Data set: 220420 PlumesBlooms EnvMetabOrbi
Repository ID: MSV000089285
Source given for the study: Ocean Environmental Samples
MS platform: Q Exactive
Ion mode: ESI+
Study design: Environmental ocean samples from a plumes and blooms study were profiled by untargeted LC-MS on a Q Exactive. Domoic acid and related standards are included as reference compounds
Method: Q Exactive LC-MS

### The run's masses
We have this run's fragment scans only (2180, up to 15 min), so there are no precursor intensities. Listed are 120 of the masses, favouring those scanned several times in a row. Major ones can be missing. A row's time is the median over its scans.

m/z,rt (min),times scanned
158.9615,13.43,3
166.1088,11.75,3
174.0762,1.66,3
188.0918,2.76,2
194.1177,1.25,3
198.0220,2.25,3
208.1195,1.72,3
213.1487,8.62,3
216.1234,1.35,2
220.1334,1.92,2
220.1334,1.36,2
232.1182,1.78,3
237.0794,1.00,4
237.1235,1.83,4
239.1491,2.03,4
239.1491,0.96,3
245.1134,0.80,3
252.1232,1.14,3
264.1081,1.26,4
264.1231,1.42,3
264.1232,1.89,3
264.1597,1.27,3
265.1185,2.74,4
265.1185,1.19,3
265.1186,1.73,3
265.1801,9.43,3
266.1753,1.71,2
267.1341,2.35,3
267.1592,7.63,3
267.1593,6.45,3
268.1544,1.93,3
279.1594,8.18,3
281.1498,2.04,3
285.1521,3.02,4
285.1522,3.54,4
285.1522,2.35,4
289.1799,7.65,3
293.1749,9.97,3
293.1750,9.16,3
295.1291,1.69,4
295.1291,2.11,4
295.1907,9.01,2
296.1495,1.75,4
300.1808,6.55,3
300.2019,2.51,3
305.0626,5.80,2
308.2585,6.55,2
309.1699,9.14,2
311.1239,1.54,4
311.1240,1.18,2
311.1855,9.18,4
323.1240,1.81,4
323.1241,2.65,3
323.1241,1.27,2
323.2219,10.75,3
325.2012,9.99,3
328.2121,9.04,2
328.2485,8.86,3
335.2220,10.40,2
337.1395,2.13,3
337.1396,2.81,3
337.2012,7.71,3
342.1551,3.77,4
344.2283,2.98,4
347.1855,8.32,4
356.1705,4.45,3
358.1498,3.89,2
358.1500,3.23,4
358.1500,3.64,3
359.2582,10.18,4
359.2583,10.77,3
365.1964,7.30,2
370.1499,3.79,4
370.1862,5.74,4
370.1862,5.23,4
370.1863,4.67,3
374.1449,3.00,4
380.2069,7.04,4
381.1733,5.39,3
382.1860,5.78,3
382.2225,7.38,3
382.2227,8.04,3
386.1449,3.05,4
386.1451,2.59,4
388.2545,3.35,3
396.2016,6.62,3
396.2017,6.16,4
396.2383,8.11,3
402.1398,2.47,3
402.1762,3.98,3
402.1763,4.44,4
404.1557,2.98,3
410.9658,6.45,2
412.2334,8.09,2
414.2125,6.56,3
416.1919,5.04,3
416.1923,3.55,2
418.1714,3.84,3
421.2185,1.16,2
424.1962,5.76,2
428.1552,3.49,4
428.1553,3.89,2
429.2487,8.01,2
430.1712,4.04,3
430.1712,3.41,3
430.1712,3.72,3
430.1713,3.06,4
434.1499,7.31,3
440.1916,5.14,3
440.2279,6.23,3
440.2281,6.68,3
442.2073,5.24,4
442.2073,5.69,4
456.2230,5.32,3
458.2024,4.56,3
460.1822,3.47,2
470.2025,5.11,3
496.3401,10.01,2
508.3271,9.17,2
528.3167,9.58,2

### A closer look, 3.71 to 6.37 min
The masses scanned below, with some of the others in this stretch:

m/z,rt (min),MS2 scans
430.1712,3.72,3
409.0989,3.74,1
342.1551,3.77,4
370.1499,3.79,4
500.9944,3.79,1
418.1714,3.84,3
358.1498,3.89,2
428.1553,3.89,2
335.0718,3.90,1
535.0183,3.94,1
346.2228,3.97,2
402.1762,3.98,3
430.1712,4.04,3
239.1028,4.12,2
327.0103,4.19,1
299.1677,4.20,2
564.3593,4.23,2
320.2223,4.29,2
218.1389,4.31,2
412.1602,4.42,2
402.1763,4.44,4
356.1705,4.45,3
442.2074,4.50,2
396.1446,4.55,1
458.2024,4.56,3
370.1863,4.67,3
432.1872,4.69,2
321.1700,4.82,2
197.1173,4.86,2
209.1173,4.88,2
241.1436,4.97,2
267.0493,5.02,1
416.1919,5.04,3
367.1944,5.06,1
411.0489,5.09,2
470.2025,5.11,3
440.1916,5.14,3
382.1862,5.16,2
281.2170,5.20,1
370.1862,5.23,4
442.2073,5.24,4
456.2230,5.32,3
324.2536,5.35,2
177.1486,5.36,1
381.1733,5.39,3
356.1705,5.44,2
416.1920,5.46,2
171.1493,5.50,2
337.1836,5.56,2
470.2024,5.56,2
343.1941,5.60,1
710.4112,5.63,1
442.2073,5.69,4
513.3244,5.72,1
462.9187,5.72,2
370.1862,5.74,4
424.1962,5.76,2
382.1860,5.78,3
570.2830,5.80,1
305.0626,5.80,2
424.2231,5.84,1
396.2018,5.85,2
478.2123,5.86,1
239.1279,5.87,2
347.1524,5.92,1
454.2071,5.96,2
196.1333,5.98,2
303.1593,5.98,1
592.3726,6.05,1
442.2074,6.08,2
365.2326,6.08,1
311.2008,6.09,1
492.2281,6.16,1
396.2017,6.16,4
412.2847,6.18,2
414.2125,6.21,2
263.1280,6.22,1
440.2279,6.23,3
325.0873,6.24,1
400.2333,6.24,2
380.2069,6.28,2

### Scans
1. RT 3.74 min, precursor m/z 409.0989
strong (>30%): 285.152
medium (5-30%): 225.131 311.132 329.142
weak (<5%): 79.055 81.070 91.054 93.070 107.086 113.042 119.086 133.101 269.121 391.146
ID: Candidate ion formulas, none certain: C16H25O8S2+ 0.09. Precursor loses SO3 to 329.142.

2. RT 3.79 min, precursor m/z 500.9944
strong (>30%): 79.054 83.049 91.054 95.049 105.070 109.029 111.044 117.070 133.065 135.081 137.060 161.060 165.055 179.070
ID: Low-mass fragments fit 137.060 C8H9O2+, 135.081 C9H11O+, 117.070 C9H9+, 111.044 C6H7O2+, 109.029 C6H5O2+, 105.070 C8H9+, 95.049 C6H7O+, 91.054 C7H7+, 83.049 C5H7O+, 79.054 C6H7+.

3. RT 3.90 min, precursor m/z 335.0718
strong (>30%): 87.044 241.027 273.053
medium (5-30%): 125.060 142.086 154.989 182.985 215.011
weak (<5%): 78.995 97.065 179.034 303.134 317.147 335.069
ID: Reads as metal adduct ion.

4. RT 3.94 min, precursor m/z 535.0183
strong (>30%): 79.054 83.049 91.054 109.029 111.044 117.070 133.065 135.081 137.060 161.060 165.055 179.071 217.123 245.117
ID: Low-mass fragments fit 137.060 C8H9O2+, 135.081 C9H11O+, 117.070 C9H9+, 111.044 C6H7O2+, 109.029 C6H5O2+, 91.054 C7H7+, 83.049 C5H7O+, 79.054 C6H7+.

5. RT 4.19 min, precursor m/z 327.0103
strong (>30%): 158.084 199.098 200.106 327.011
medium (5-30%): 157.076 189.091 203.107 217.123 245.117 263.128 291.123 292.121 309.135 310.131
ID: No confident match or formula.

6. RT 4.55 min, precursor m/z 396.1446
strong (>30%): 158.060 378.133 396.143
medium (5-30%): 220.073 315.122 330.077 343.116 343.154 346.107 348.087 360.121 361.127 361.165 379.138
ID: Ion C22H22NO6+, likely [M+H]+ of C22H21NO6; structure open.

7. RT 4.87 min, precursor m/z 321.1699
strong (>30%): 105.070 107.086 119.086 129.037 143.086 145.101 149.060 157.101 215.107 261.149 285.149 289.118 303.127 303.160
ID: Ion formula C18H25O5+; adduct and structure open.
Fragment ions:
m/z 285.149 C18H21O3+ (loss of 2 H2O)
m/z 261.149 C16H21O3+ (loss of C2H4O2)
m/z 215.107 C14H15O2+
m/z 157.101 C12H13+
m/z 149.060 C9H9O2+
m/z 143.086 C11H11+
m/z 119.086 C9H11+
m/z 107.086 C8H11+
m/z 105.070 C8H9+

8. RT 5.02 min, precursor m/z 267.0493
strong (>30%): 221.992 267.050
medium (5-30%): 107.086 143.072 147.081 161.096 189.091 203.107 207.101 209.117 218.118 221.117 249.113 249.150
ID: Ion C12H16BrN2+, likely [M+H]+ of C12H15BrN2; structure open.

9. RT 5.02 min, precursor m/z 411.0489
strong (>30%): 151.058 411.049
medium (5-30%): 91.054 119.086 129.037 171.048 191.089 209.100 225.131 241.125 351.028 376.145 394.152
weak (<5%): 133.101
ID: Candidate ion formulas, none certain: C16H20BrN4O2S+ 0.71. Top candidate: [M+H]+ of C16H19BrN4O2S. Under C16H20BrN4O2S+: assigned ions: 351.028 C14H16BrN4S+, 209.100 C12H17OS+, 191.089 C12H15S+, 171.048 C8H11O2S+, 151.058 C9H11S+, 129.037 C6H9OS+, 119.086 C9H11+, 91.054 C7H7+. Precursor loses C2H4O2 to 351.028.

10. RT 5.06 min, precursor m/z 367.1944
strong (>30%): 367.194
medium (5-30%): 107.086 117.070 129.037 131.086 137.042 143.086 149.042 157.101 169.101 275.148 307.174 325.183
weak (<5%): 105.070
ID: Candidate ion formulas, none certain: C20H31O4S+ 0.70. Under C20H31O4S+: assigned ions: 325.183 C18H29O3S+, 307.174 C18H27O2S+, 275.148 C17H23OS+, 169.101 C13H13+, 157.101 C12H13+, 149.042 C9H9S+, 143.086 C11H11+, 137.042 C8H9S+, 131.086 C10H11+, 129.037 C6H9OS+, 117.070 C9H9+, 107.086 C8H11+, 105.070 C8H9+. Precursor loses C2H2O to 325.183, C2H4O2 to 307.174.

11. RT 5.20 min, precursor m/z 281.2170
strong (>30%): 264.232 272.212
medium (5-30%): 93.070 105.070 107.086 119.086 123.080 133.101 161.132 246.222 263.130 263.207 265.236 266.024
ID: Precursor loses H2O to 263.207.

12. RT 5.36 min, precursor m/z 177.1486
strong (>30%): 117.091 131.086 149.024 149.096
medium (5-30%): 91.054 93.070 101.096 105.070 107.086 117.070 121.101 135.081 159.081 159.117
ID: Ion C9H21O3+, likely [M+H]+ of C9H20O3; structure open.

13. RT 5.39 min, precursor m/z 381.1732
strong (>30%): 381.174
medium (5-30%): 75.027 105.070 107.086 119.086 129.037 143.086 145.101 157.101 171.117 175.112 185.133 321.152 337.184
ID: Candidate ion formulas, none certain: C20H29O5S+ 0.91. Under C20H29O5S+: fragments: 337.184 C19H29O3S+, 321.152 C18H25O3S+, 185.133 C14H17+, 175.112 C12H15O+, 171.117 C13H15+, 157.101 C12H13+, 143.086 C11H11+, 129.037 C6H9OS+, 119.086 C9H11+, 107.086 C8H11+, 105.070 C8H9+, 75.027 C3H7S+. Precursor loses CO2 to 337.184, C2H4O2 to 321.152.

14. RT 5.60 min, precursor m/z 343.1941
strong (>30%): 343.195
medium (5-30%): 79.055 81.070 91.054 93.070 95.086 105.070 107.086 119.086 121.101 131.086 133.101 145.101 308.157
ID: Candidate ion formulas, none certain: C18H31O4S+ 0.50. Under C18H31O4S+: fragment formulas: 131.086 C10H11+, 121.101 C9H13+, 119.086 C9H11+, 107.086 C8H11+, 105.070 C8H9+, 95.086 C7H11+, 93.070 C7H9+, 91.054 C7H7+, 81.070 C6H9+, 79.055 C6H7+.

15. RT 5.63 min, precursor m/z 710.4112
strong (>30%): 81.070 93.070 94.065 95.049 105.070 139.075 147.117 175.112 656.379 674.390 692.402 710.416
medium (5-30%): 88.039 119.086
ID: Candidate ion formulas, none certain: C37H60NO12+ 0.89. Under C37H60NO12+: fragments: 692.402 C37H58NO11+, 674.390 C37H56NO10+, 656.379 C37H54NO9+, 175.112 C12H15O+, 147.117 C11H15+, 139.075 C8H11O2+, 119.086 C9H11+, 105.070 C8H9+, 95.049 C6H7O+, 94.065 C6H8N+, 93.070 C7H9+, 88.039 C3H6NO2+, 81.070 C6H9+. Precursor loses H2O to 692.402, 2 H2O to 674.390, 3 H2O to 656.379.

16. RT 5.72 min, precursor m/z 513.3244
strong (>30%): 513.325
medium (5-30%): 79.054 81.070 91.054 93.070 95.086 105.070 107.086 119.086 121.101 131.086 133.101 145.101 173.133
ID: Candidate ion formulas, none certain: C28H49O6S+ 0.79. Top candidate: [M+H]+ of C28H48O6S. Under C28H49O6S+: fragments: 173.133 C13H17+, 131.086 C10H11+, 121.101 C9H13+, 119.086 C9H11+, 107.086 C8H11+, 105.070 C8H9+, 95.086 C7H11+, 93.070 C7H9+, 91.054 C7H7+, 81.070 C6H9+, 79.054 C6H7+.

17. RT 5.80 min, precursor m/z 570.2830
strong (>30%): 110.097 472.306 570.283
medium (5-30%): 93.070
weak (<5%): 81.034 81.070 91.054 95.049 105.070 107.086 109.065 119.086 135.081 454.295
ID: Candidate ion formulas, none certain: C28H45NO9P+ 0.59. Top candidate: [M+H]+ of C28H44NO9P. Under C28H45NO9P+: assigned ions: 472.306 C28H42NO5+, 110.097 C7H12N+, 93.070 C7H9+. Precursor loses H3PO4 to 472.306.

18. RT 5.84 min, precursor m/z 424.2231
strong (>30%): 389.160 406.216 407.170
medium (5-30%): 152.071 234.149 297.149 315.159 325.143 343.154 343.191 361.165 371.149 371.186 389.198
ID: Low-mass fragments fit 152.071 C8H10NO2+.

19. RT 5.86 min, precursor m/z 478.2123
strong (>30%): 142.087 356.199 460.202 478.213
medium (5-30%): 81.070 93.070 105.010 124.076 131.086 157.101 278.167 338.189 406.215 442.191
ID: Candidate ion formulas, none certain: C23H38Cl2NO5+ 0.13. Precursor loses H2O to 460.202, 2 H2O to 442.191. Low-mass fragments fit 157.101 C12H13+, 142.087 C7H12NO2+, 131.086 C10H11+, 124.076 C7H10NO+, 93.070 C7H9+, 81.070 C6H9+.

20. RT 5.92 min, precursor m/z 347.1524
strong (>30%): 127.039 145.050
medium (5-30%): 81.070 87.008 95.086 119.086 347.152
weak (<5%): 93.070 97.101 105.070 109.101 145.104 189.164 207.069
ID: Candidate ion formulas, none certain: C16H27O6S+ 0.89. Under C16H27O6S+: peaks explained: 207.069 C8H15O4S+, 145.050 C6H9O4+, 127.039 C6H7O3+, 119.086 C9H11+, 95.086 C7H11+, 87.008 C3H3O3+, 81.070 C6H9+.

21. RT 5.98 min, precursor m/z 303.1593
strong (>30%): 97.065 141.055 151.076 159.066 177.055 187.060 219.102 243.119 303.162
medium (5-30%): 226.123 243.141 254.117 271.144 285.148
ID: Precursor loses H2O to 285.148. Low-mass fragments fit 159.066 C7H11O4+, 151.076 C9H11O2+, 141.055 C7H9O3+, 97.065 C6H9O+.

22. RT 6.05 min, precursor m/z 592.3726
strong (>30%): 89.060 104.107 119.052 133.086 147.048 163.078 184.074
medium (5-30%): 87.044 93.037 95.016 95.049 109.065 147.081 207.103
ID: Low-mass fragments fit 109.065 C7H9O+, 104.107 C5H14NO+, 95.049 C6H7O+, 89.060 C4H9O2+, 87.044 C4H7O2+.

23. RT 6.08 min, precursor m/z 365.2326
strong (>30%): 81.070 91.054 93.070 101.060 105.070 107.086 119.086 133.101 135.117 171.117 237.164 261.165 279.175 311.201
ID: Ion C21H33O5+, likely [M+H]+ of C21H32O5; structure open.
Fragment ions:
m/z 311.201 C21H27O2+ (loss of 3 H2O)
m/z 279.175 C20H23O+
m/z 261.165 C20H21+
m/z 237.164 C18H21+
m/z 171.117 C13H15+
m/z 135.117 C10H15+
m/z 119.086 C9H11+
m/z 107.086 C8H11+
m/z 105.070 C8H9+
m/z 101.060 C5H9O2+
m/z 93.070 C7H9+
m/z 91.054 C7H7+
m/z 81.070 C6H9+

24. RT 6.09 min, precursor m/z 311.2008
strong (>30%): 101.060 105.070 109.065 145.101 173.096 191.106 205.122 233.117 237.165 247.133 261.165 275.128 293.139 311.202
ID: Ion formula probably C21H27O2+.
Fragment ions:
m/z 311.202 precursor
m/z 205.122 C13H17O2+
m/z 191.106 C12H15O2+
m/z 173.096 C12H13O+
m/z 109.065 C7H9O+
m/z 105.070 C8H9+
m/z 101.060 C5H9O2+

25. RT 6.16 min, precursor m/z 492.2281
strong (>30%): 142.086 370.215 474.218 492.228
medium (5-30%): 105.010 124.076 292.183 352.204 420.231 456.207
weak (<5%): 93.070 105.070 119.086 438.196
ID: Candidate ion formulas, none certain: C24H40Cl2NO5+ 0.13. Precursor loses H2O to 474.218, 2 H2O to 456.207. Low-mass fragments fit 142.086 C7H12NO2+, 124.076 C7H10NO+.

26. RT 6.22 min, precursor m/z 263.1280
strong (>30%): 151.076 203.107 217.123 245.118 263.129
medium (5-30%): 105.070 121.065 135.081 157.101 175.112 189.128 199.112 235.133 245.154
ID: Precursor loses H2O to 245.118, CH2O2 to 217.123, C2H4O2 to 203.107, C2H2O3 to 189.128. Low-mass fragments fit 157.101 C12H13+, 151.076 C9H11O2+, 135.081 C9H11O+, 121.065 C8H9O+, 105.070 C8H9+.

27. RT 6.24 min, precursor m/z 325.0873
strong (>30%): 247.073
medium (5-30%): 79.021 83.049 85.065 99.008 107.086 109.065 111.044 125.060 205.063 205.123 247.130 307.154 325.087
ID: Low-mass fragments fit 125.060 C7H9O2+, 111.044 C6H7O2+, 109.065 C7H9O+, 107.086 C8H11+, 99.008 C4H3O3+, 85.065 C5H9O+, 83.049 C5H7O+.

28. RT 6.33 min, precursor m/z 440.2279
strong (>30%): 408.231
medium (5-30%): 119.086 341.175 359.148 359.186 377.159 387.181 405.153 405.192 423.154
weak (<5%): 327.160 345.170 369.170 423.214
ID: Ion C22H34NO8+, likely [M+NH4]+ of C22H30O8; structure open. Much of the strong signal is not assigned to this ion.

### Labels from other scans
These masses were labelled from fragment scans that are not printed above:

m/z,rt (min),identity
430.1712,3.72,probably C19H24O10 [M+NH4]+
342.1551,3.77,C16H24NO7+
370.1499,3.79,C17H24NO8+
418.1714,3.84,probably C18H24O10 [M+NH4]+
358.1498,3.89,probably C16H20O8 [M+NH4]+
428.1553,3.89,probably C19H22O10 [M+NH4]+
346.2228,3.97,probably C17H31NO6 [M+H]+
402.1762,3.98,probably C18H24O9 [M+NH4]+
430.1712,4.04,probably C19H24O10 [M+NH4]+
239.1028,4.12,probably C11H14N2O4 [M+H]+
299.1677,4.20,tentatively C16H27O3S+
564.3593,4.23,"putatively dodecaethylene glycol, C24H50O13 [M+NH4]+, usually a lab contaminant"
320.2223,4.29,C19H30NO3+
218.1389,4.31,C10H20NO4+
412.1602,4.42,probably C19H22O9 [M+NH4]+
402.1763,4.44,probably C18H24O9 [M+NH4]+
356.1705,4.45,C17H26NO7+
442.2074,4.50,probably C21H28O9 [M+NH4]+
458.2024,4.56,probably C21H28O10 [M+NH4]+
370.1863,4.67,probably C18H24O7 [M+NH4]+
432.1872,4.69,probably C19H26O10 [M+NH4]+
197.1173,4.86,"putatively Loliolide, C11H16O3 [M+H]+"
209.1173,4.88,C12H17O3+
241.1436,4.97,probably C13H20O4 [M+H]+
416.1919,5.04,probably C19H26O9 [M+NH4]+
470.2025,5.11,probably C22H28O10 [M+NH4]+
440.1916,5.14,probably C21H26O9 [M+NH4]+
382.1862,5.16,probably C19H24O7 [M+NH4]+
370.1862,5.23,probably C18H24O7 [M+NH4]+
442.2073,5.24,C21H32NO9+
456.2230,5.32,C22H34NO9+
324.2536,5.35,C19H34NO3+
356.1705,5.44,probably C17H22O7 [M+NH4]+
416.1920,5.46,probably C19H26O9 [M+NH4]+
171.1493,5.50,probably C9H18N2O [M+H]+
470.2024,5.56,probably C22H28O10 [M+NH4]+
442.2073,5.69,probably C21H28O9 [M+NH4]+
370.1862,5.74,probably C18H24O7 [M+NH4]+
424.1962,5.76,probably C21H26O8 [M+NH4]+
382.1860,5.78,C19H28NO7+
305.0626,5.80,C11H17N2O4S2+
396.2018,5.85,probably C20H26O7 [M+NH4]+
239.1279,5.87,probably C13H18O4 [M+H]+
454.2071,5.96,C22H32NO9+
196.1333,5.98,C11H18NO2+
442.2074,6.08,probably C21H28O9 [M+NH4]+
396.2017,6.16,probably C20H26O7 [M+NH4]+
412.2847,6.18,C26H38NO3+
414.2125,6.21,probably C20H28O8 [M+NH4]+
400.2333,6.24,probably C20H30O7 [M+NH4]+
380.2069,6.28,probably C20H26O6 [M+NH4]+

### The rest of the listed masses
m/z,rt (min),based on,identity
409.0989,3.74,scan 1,no label
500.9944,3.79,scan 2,no label
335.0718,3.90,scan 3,probably a metal adduct ion
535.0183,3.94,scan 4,no label
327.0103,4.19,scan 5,no label
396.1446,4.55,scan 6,probably C22H21NO6 [M+H]+
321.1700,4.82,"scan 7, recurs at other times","C18H25O5+ (perhaps background, or a peak's tail)"
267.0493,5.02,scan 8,probably C12H15BrN2 [M+H]+
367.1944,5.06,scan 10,no label
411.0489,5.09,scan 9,no label
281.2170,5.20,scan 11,no label
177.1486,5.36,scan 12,probably C9H20O3 [M+H]+
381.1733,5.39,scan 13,no label
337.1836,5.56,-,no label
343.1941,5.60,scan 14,no label
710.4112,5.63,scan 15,no label
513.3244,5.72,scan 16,no label
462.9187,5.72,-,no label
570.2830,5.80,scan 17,no label
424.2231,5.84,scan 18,no label
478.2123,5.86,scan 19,no label
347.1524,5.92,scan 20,no label
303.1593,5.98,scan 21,no label
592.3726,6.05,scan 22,no label
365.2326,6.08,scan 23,probably C21H32O5 [M+H]+
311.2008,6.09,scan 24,tentatively C21H27O2+
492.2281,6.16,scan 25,no label
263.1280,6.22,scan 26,no label
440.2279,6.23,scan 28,probably C22H30O8 [M+NH4]+ (the spectrum may be mixed)
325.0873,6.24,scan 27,no label